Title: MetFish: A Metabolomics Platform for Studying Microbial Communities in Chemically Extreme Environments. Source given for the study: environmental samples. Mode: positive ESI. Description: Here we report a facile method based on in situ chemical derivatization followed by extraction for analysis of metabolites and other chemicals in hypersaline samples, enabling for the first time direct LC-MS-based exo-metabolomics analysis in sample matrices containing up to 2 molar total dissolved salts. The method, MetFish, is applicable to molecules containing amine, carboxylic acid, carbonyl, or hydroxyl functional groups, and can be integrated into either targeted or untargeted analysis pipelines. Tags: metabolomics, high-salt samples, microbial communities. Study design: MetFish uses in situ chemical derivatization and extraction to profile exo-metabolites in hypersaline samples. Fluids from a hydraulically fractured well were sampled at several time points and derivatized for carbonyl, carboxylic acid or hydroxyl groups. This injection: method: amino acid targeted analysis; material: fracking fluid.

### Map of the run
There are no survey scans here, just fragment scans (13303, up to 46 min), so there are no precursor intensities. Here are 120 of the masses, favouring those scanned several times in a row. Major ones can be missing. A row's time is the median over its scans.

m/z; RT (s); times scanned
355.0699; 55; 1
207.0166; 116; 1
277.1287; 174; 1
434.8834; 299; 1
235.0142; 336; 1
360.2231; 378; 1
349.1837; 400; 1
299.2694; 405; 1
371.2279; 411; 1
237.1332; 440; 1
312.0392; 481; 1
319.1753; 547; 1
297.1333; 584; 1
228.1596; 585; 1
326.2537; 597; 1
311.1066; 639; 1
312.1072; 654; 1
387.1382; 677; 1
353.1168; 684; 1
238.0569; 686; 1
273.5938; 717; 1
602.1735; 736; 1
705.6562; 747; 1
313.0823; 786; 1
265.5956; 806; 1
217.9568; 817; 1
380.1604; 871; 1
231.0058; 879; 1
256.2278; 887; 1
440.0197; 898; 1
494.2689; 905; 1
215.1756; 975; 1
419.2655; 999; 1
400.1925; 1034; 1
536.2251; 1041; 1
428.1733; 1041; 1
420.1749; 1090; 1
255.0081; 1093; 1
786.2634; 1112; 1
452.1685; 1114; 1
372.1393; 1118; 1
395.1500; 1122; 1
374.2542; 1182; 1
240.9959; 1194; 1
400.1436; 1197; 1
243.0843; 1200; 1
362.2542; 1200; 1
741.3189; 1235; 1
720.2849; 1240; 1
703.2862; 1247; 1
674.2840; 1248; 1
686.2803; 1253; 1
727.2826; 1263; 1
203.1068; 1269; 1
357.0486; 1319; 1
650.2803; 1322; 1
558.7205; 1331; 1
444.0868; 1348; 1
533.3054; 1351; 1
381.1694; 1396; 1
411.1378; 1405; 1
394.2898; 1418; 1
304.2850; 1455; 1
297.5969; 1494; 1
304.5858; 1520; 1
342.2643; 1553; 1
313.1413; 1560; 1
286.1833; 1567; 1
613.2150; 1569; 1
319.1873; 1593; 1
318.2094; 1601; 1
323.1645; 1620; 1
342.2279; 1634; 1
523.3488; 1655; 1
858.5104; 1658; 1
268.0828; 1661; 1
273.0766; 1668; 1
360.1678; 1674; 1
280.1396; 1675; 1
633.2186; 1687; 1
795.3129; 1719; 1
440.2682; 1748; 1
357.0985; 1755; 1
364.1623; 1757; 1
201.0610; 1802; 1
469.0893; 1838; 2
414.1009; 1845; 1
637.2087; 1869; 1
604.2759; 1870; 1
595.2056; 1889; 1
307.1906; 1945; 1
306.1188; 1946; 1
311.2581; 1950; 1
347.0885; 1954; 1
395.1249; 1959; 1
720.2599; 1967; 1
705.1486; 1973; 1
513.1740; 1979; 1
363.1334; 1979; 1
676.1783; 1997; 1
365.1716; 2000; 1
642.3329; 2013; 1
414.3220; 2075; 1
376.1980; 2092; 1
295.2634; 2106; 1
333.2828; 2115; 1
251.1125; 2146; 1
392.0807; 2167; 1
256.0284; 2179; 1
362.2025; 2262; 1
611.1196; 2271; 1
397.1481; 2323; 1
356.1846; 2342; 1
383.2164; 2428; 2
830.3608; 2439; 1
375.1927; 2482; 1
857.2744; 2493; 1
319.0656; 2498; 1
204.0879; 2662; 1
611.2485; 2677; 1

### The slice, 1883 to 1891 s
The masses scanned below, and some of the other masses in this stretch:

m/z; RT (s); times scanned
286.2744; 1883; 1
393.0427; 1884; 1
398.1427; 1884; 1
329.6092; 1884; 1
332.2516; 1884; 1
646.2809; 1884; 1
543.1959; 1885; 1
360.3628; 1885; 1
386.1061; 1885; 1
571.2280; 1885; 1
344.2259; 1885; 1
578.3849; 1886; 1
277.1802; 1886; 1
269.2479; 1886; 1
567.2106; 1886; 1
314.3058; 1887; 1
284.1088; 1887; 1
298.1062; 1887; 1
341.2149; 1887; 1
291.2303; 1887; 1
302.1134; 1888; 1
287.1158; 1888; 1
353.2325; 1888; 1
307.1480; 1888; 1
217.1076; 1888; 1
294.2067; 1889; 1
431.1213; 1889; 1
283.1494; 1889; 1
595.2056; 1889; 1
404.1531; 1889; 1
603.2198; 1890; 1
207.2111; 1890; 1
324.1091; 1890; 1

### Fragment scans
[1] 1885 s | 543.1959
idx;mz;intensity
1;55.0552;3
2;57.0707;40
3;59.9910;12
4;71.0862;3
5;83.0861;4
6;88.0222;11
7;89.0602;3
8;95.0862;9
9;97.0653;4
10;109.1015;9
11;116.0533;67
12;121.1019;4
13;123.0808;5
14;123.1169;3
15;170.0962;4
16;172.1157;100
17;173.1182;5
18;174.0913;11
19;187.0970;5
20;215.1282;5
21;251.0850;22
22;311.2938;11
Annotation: By mass alone: 109.1015 C8H13+, 95.0862 C7H11+, 57.0707 C4H9+. No formula scored well. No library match.

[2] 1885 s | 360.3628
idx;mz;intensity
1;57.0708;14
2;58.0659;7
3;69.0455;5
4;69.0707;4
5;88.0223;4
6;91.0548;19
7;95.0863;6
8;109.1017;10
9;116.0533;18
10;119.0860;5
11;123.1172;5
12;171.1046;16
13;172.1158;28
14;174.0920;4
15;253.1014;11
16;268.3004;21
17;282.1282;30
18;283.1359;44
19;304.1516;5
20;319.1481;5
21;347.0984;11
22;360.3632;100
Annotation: Tentative composition C25H46N+.

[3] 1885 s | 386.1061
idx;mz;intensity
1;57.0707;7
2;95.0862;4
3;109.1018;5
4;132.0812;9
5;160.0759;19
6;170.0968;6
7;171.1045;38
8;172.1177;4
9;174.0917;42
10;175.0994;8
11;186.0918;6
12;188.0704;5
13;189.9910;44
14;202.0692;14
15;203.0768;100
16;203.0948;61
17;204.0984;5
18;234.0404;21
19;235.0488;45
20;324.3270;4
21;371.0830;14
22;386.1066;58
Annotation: Formula candidates: C20H20NO5S+ 0.71; C14H21NNaO10+ 0.29. If right, neutral C20H19NO5S, [M+H]+. If C20H20NO5S+: peaks explained: 234.0404 C11H8NO5+, 202.0692 C12H12NS+, 186.0918 C12H12NO+, 160.0759 C10H10NO+, 132.0812 C9H10N+, 109.1018 C8H13+, 95.0862 C7H11+, 57.0707 C4H9+. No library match.

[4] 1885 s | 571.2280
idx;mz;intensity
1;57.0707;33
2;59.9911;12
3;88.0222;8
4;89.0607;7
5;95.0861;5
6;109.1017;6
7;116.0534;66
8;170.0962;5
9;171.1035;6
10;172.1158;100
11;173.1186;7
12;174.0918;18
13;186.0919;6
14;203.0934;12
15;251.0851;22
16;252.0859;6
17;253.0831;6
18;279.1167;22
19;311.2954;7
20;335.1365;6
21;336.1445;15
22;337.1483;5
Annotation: By mass alone: 109.1017 C8H13+, 89.0607 C4H9O2+, 57.0707 C4H9+. No formula scored well. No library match.

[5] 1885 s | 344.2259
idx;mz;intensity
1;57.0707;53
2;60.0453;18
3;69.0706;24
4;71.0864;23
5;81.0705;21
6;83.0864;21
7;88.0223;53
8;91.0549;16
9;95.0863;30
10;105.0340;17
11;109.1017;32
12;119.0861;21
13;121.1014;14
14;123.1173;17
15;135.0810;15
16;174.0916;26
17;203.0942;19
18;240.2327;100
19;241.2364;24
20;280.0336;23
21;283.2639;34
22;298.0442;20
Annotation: Likely formula C18H33NO3S ([M+H]+, ion C18H34NO3S+). Estimated probability 0.78.
Peak assignments:
- m/z 57.0707 C4H9+
- m/z 60.0453 C2H6NO+
- m/z 69.0706 C5H9+
- m/z 71.0864 C5H11+
- m/z 81.0705 C6H9+
- m/z 83.0864 C6H11+
- m/z 88.0223 C3H6NS+
- m/z 91.0549 C7H7+
- m/z 95.0863 C7H11+
- m/z 105.0340 C7H5O+
- m/z 109.1017 C8H13+
- m/z 119.0861 C9H11+
- m/z 121.1014 C9H13+
- m/z 123.1173 C9H15+
- m/z 135.0810 C9H11O+
- m/z 240.2327 C15H30NO+

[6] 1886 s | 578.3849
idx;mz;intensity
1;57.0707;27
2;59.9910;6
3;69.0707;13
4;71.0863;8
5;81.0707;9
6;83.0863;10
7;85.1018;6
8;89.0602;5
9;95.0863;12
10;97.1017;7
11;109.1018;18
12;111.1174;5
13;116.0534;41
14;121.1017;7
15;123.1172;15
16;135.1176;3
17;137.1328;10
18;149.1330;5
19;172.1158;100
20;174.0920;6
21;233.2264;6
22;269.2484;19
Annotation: By mass alone: 137.1328 C10H17+, 123.1172 C9H15+, 121.1017 C9H13+, 111.1174 C8H15+, 109.1018 C8H13+, 97.1017 C7H13+, 95.0863 C7H11+, 85.1018 C6H13+, 83.0863 C6H11+, 81.0707 C6H9+, 71.0863 C5H11+, 69.0707 C5H9+, 57.0707 C4H9+. No formula scored well. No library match.

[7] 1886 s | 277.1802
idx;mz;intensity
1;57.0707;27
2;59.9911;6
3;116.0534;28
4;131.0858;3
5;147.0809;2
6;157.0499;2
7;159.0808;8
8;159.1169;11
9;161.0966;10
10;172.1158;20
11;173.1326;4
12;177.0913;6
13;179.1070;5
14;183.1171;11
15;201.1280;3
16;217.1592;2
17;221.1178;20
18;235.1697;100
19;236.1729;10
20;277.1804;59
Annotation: Likely formula C17H24O3 ([M+H]+, ion C17H25O3+). Estimated probability 0.86.
Peak assignments:
- m/z 57.0707 C4H9+
- m/z 159.0808 C11H11O+
- m/z 159.1169 C12H15+
- m/z 161.0966 C11H13O+
- m/z 177.0913 C11H13O2+
- m/z 179.1070 C11H15O2+ (C6H10O lost)
- m/z 183.1171 C14H15+
- m/z 221.1178 C13H17O3+ (C4H8 lost)
- m/z 235.1697 C15H23O2+ (C2H2O lost)
- m/z 277.1804 C17H25O3+ (precursor)
Possible structures for C17H24O3 [M+H]+ (probability):
- (2,6-ditert-butyl-4-formylphenyl) acetate, CC(=O)Oc1c(C(C)(C)C)cc(C=O)cc1C(C)(C)C 0.05
- (3,6-ditert-butyl-2-formylphenyl) acetate, CC(=O)Oc1c(C(C)(C)C)ccc(C(C)(C)C)c1C=O 0.04
- C=C1C(C2C(CCC(C)=O)C2(C)C)=CCC1OC(C)=O 0.04
- something else 0.87

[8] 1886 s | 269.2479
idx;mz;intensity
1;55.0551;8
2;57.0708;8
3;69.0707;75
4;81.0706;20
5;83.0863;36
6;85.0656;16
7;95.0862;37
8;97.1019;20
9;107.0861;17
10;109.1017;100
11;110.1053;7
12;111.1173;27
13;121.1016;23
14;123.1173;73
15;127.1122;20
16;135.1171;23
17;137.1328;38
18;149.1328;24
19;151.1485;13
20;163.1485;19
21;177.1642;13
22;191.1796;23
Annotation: Composition C17H33O2+; not identified further. Estimated probability 1.00.
Peak assignments:
- m/z 55.0551 C4H7+
- m/z 57.0708 C4H9+
- m/z 69.0707 C5H9+
- m/z 81.0706 C6H9+
- m/z 83.0863 C6H11+
- m/z 85.0656 C5H9O+
- m/z 95.0862 C7H11+
- m/z 97.1019 C7H13+
- m/z 107.0861 C8H11+
- m/z 109.1017 C8H13+
- m/z 111.1173 C8H15+
- m/z 121.1016 C9H13+
- m/z 123.1173 C9H15+
- m/z 127.1122 C8H15O+
- m/z 135.1171 C10H15+
- m/z 137.1328 C10H17+
- m/z 151.1485 C11H19+
- m/z 191.1796 C14H23+

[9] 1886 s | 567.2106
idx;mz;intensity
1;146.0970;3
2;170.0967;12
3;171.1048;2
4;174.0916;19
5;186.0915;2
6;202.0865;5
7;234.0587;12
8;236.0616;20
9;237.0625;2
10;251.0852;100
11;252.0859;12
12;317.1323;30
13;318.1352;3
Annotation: Likely formula C29H34N4O4S2 ([M+H]+, ion C29H35N4O4S2+). This scan alone may not settle the call. Estimated probability 0.79.
Peak assignments:
- m/z 202.0865 C12H12NO2+
- m/z 234.0587 C12H12NO2S+
- m/z 236.0616 C11H12N2O2S+•
- m/z 251.0852 C12H15N2O2S+

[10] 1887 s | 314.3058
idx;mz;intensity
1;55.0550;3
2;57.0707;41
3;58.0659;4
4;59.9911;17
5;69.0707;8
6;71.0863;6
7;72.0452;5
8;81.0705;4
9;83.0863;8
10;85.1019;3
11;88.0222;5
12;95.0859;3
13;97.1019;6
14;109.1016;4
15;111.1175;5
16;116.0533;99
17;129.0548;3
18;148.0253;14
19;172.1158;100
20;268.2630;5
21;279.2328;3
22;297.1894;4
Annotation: Tentative composition C19H40NO2+. Much of the strong signal is not assigned to this ion.

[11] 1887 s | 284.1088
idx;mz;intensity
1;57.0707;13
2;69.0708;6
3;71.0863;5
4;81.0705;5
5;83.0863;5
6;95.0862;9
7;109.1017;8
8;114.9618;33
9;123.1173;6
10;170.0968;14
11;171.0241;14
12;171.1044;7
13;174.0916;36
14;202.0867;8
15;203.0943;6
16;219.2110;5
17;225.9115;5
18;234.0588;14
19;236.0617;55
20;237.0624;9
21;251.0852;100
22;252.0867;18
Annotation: By mass alone: 123.1173 C9H15+, 109.1017 C8H13+, 95.0862 C7H11+, 83.0863 C6H11+, 81.0705 C6H9+, 71.0863 C5H11+, 69.0708 C5H9+, 57.0707 C4H9+. No formula scored well. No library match.

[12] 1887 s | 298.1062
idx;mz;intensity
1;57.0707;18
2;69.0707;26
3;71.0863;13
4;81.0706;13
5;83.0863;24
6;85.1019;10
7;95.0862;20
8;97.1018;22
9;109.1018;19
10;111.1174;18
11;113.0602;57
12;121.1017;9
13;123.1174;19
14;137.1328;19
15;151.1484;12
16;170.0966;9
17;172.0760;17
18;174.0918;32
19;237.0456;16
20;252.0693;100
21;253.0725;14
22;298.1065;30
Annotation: By mass alone: 123.1174 C9H15+, 121.1017 C9H13+, 113.0602 C6H9O2+, 111.1174 C8H15+, 109.1018 C8H13+, 97.1018 C7H13+, 95.0862 C7H11+, 85.1019 C6H13+, 83.0863 C6H11+, 81.0706 C6H9+, 71.0863 C5H11+, 69.0707 C5H9+, 57.0707 C4H9+. No formula scored well. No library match.

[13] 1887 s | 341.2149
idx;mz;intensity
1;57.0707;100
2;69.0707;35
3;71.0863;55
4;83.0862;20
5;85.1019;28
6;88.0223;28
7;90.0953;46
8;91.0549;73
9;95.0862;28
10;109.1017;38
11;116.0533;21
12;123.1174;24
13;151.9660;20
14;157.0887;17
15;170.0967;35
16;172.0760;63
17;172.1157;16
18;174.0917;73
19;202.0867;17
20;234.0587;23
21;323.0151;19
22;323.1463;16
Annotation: Tentative composition C19H33O3S+. Estimated probability 0.56.
Peak assignments:
- m/z 57.0707 C4H9+
- m/z 69.0707 C5H9+
- m/z 71.0863 C5H11+
- m/z 83.0862 C6H11+
- m/z 85.1019 C6H13+
- m/z 91.0549 C7H7+
- m/z 95.0862 C7H11+
- m/z 109.1017 C8H13+
- m/z 123.1174 C9H15+

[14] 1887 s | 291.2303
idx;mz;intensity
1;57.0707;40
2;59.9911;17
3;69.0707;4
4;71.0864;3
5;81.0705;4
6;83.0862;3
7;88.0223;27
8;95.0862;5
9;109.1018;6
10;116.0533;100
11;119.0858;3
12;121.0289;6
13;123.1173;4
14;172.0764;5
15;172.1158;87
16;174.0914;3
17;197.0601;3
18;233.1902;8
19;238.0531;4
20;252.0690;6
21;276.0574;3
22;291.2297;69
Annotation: Composition C17H32NaO2+; not identified further. Another ion of the same compound would help confirm this. Much of the strong signal is not assigned to this ion.

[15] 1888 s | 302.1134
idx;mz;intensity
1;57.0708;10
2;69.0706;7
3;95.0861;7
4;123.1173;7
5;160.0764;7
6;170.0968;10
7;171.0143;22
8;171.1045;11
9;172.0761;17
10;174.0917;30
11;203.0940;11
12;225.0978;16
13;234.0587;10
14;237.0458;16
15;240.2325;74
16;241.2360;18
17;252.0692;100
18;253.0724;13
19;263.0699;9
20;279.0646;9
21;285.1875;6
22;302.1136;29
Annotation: By mass alone: 123.1173 C9H15+, 95.0861 C7H11+, 69.0706 C5H9+, 57.0708 C4H9+. No formula scored well. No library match.

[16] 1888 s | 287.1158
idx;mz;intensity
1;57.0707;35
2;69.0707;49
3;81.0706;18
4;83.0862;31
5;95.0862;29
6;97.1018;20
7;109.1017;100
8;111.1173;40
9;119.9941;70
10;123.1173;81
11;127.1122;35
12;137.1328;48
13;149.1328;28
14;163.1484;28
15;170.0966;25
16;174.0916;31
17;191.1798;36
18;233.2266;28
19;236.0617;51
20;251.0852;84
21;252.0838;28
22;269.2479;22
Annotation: Tentative composition C14H15N4O3+. The call may need more than this one scan.

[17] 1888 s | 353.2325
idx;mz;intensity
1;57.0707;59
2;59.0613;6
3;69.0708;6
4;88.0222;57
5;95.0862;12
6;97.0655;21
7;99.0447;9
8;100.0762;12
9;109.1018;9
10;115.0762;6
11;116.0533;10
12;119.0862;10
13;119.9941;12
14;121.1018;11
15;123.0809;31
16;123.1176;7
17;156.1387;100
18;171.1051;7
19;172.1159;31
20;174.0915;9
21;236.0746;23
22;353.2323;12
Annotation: Composition C20H33O5+; not identified further. This scan alone may not settle the call. Much of the strong signal is not assigned to this ion.

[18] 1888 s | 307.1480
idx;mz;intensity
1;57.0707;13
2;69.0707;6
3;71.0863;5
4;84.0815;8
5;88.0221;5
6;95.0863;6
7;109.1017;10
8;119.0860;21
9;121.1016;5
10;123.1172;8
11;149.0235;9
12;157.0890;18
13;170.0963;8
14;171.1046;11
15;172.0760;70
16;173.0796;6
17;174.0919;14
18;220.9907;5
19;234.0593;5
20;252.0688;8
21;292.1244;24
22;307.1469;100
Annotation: Formula candidates: C16H23N2O2S+ 0.57. If right, neutral C16H22N2O2S, [M+H]+. If C16H23N2O2S+: peaks explained: 234.0593 C12H12NO2S+, 172.0760 C11H10NO+, 123.1172 C9H15+, 121.1016 C9H13+, 119.0860 C9H11+, 109.1017 C8H13+, 95.0863 C7H11+, 88.0221 C3H6NS+, 84.0815 C5H10N+, 71.0863 C5H11+, 69.0707 C5H9+, 57.0707 C4H9+. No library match.

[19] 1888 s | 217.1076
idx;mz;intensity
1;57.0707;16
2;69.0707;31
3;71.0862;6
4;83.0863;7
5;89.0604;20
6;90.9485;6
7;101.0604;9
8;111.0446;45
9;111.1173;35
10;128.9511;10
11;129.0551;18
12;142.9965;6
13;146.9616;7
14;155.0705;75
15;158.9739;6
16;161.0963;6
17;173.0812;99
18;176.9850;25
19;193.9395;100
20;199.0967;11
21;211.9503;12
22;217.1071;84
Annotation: Tentative composition C10H17O5+. The call may need more than this one scan. Estimated probability 0.78.
Peak assignments:
- m/z 57.0707 C4H9+
- m/z 69.0707 C5H9+
- m/z 71.0862 C5H11+
- m/z 83.0863 C6H11+
- m/z 89.0604 C4H9O2+
- m/z 101.0604 C5H9O2+
- m/z 111.0446 C6H7O2+
- m/z 111.1173 C8H15+
- m/z 129.0551 C6H9O3+ (C4H8O2 lost)
- m/z 155.0705 C8H11O3+ (C2H6O2 lost)
- m/z 173.0812 C8H13O4+ (C2H4O lost)
- m/z 199.0967 C10H15O4+ (H2O lost)
- m/z 217.1071 C10H17O5+ (precursor)
Possible structures (probability):
- Lactone G (AA-DEG), O=C1CCCCC(=O)OCCOCCO1 as [M+H]+ 0.23
- bis(2-hydroxyethyl) hexanedioate, O=C(CCCCC(=O)OCCO)OCCO as [M+H-H2O]+ 0.07
- 6-[2-(2-hydroxyethoxy)ethoxy]-6-oxohexanoic acid, O=C(O)CCCCC(=O)OCCOCCO as [M+H-H2O]+ 0.03
- something else 0.67

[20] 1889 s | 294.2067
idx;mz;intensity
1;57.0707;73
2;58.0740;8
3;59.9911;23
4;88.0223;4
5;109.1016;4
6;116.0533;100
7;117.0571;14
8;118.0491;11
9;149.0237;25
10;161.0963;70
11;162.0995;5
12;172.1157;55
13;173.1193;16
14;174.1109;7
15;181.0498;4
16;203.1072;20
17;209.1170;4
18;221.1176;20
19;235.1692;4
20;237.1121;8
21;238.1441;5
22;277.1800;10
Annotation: Composition C17H28NO3+; not identified further.

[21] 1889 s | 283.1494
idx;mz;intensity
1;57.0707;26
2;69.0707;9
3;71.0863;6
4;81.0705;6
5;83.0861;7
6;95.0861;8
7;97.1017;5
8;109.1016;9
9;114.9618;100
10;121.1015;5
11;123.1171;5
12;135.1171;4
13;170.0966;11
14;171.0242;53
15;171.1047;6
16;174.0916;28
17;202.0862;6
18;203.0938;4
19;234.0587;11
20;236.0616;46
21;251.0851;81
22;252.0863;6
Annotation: Tentative composition C12H28O3PS+. Estimated probability 0.54.
Peak assignments:
- m/z 57.0707 C4H9+
- m/z 69.0707 C5H9+
- m/z 71.0863 C5H11+
- m/z 81.0705 C6H9+
- m/z 83.0861 C6H11+
- m/z 95.0861 C7H11+
- m/z 97.1017 C7H13+
- m/z 109.1016 C8H13+
- m/z 114.9618 H4O3PS+
- m/z 121.1015 C9H13+
- m/z 123.1171 C9H15+
- m/z 135.1171 C10H15+
- m/z 171.0242 C4H12O3PS+

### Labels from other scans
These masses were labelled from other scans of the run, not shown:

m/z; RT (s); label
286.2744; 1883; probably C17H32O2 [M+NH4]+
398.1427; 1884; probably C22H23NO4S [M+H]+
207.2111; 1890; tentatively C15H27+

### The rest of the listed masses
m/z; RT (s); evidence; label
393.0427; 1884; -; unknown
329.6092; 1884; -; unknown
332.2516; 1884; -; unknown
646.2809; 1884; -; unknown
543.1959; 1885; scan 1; unknown
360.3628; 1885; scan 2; tentatively C25H46N+
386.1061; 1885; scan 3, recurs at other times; unknown (perhaps background, or a peak's tail)
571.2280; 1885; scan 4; unknown
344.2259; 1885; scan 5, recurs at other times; probably C18H33NO3S [M+H]+ (perhaps background, or a peak's tail)
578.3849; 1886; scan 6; unknown
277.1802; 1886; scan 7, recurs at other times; probably C17H24O3 [M+H]+ (perhaps background, or a peak's tail)
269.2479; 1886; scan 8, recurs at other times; C17H33O2+ (perhaps background, or a peak's tail)
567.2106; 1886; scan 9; probably C29H34N4O4S2 [M+H]+
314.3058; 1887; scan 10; tentatively C19H40NO2+ (the spectrum may be mixed)
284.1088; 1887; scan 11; unknown
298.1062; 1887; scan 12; unknown
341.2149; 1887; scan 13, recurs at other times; tentatively C19H33O3S+ (perhaps background, or a peak's tail)
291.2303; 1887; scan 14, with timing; probably [M+Na]+ of the molecule that gives 286.2744 (C17H32O2)
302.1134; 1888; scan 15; unknown
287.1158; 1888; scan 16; tentatively C14H15N4O3+
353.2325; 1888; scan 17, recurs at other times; probably C20H33O5+ (the spectrum may be mixed) (perhaps background, or a peak's tail)
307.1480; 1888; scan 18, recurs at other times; unknown (perhaps background, or a peak's tail)
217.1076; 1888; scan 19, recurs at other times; tentatively C10H17O5+ (perhaps background, or a peak's tail)
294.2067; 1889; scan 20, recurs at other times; probably C17H28NO3+ (perhaps background, or a peak's tail)
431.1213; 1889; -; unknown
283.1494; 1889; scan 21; tentatively C12H28O3PS+
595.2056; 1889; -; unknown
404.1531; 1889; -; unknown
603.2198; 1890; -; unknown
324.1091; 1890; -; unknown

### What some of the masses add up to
- At 1883 s, 2 masses probably come from one molecule, C17H32O2: 286.2744 [M+NH4]+ and 291.2303 [M+Na]+.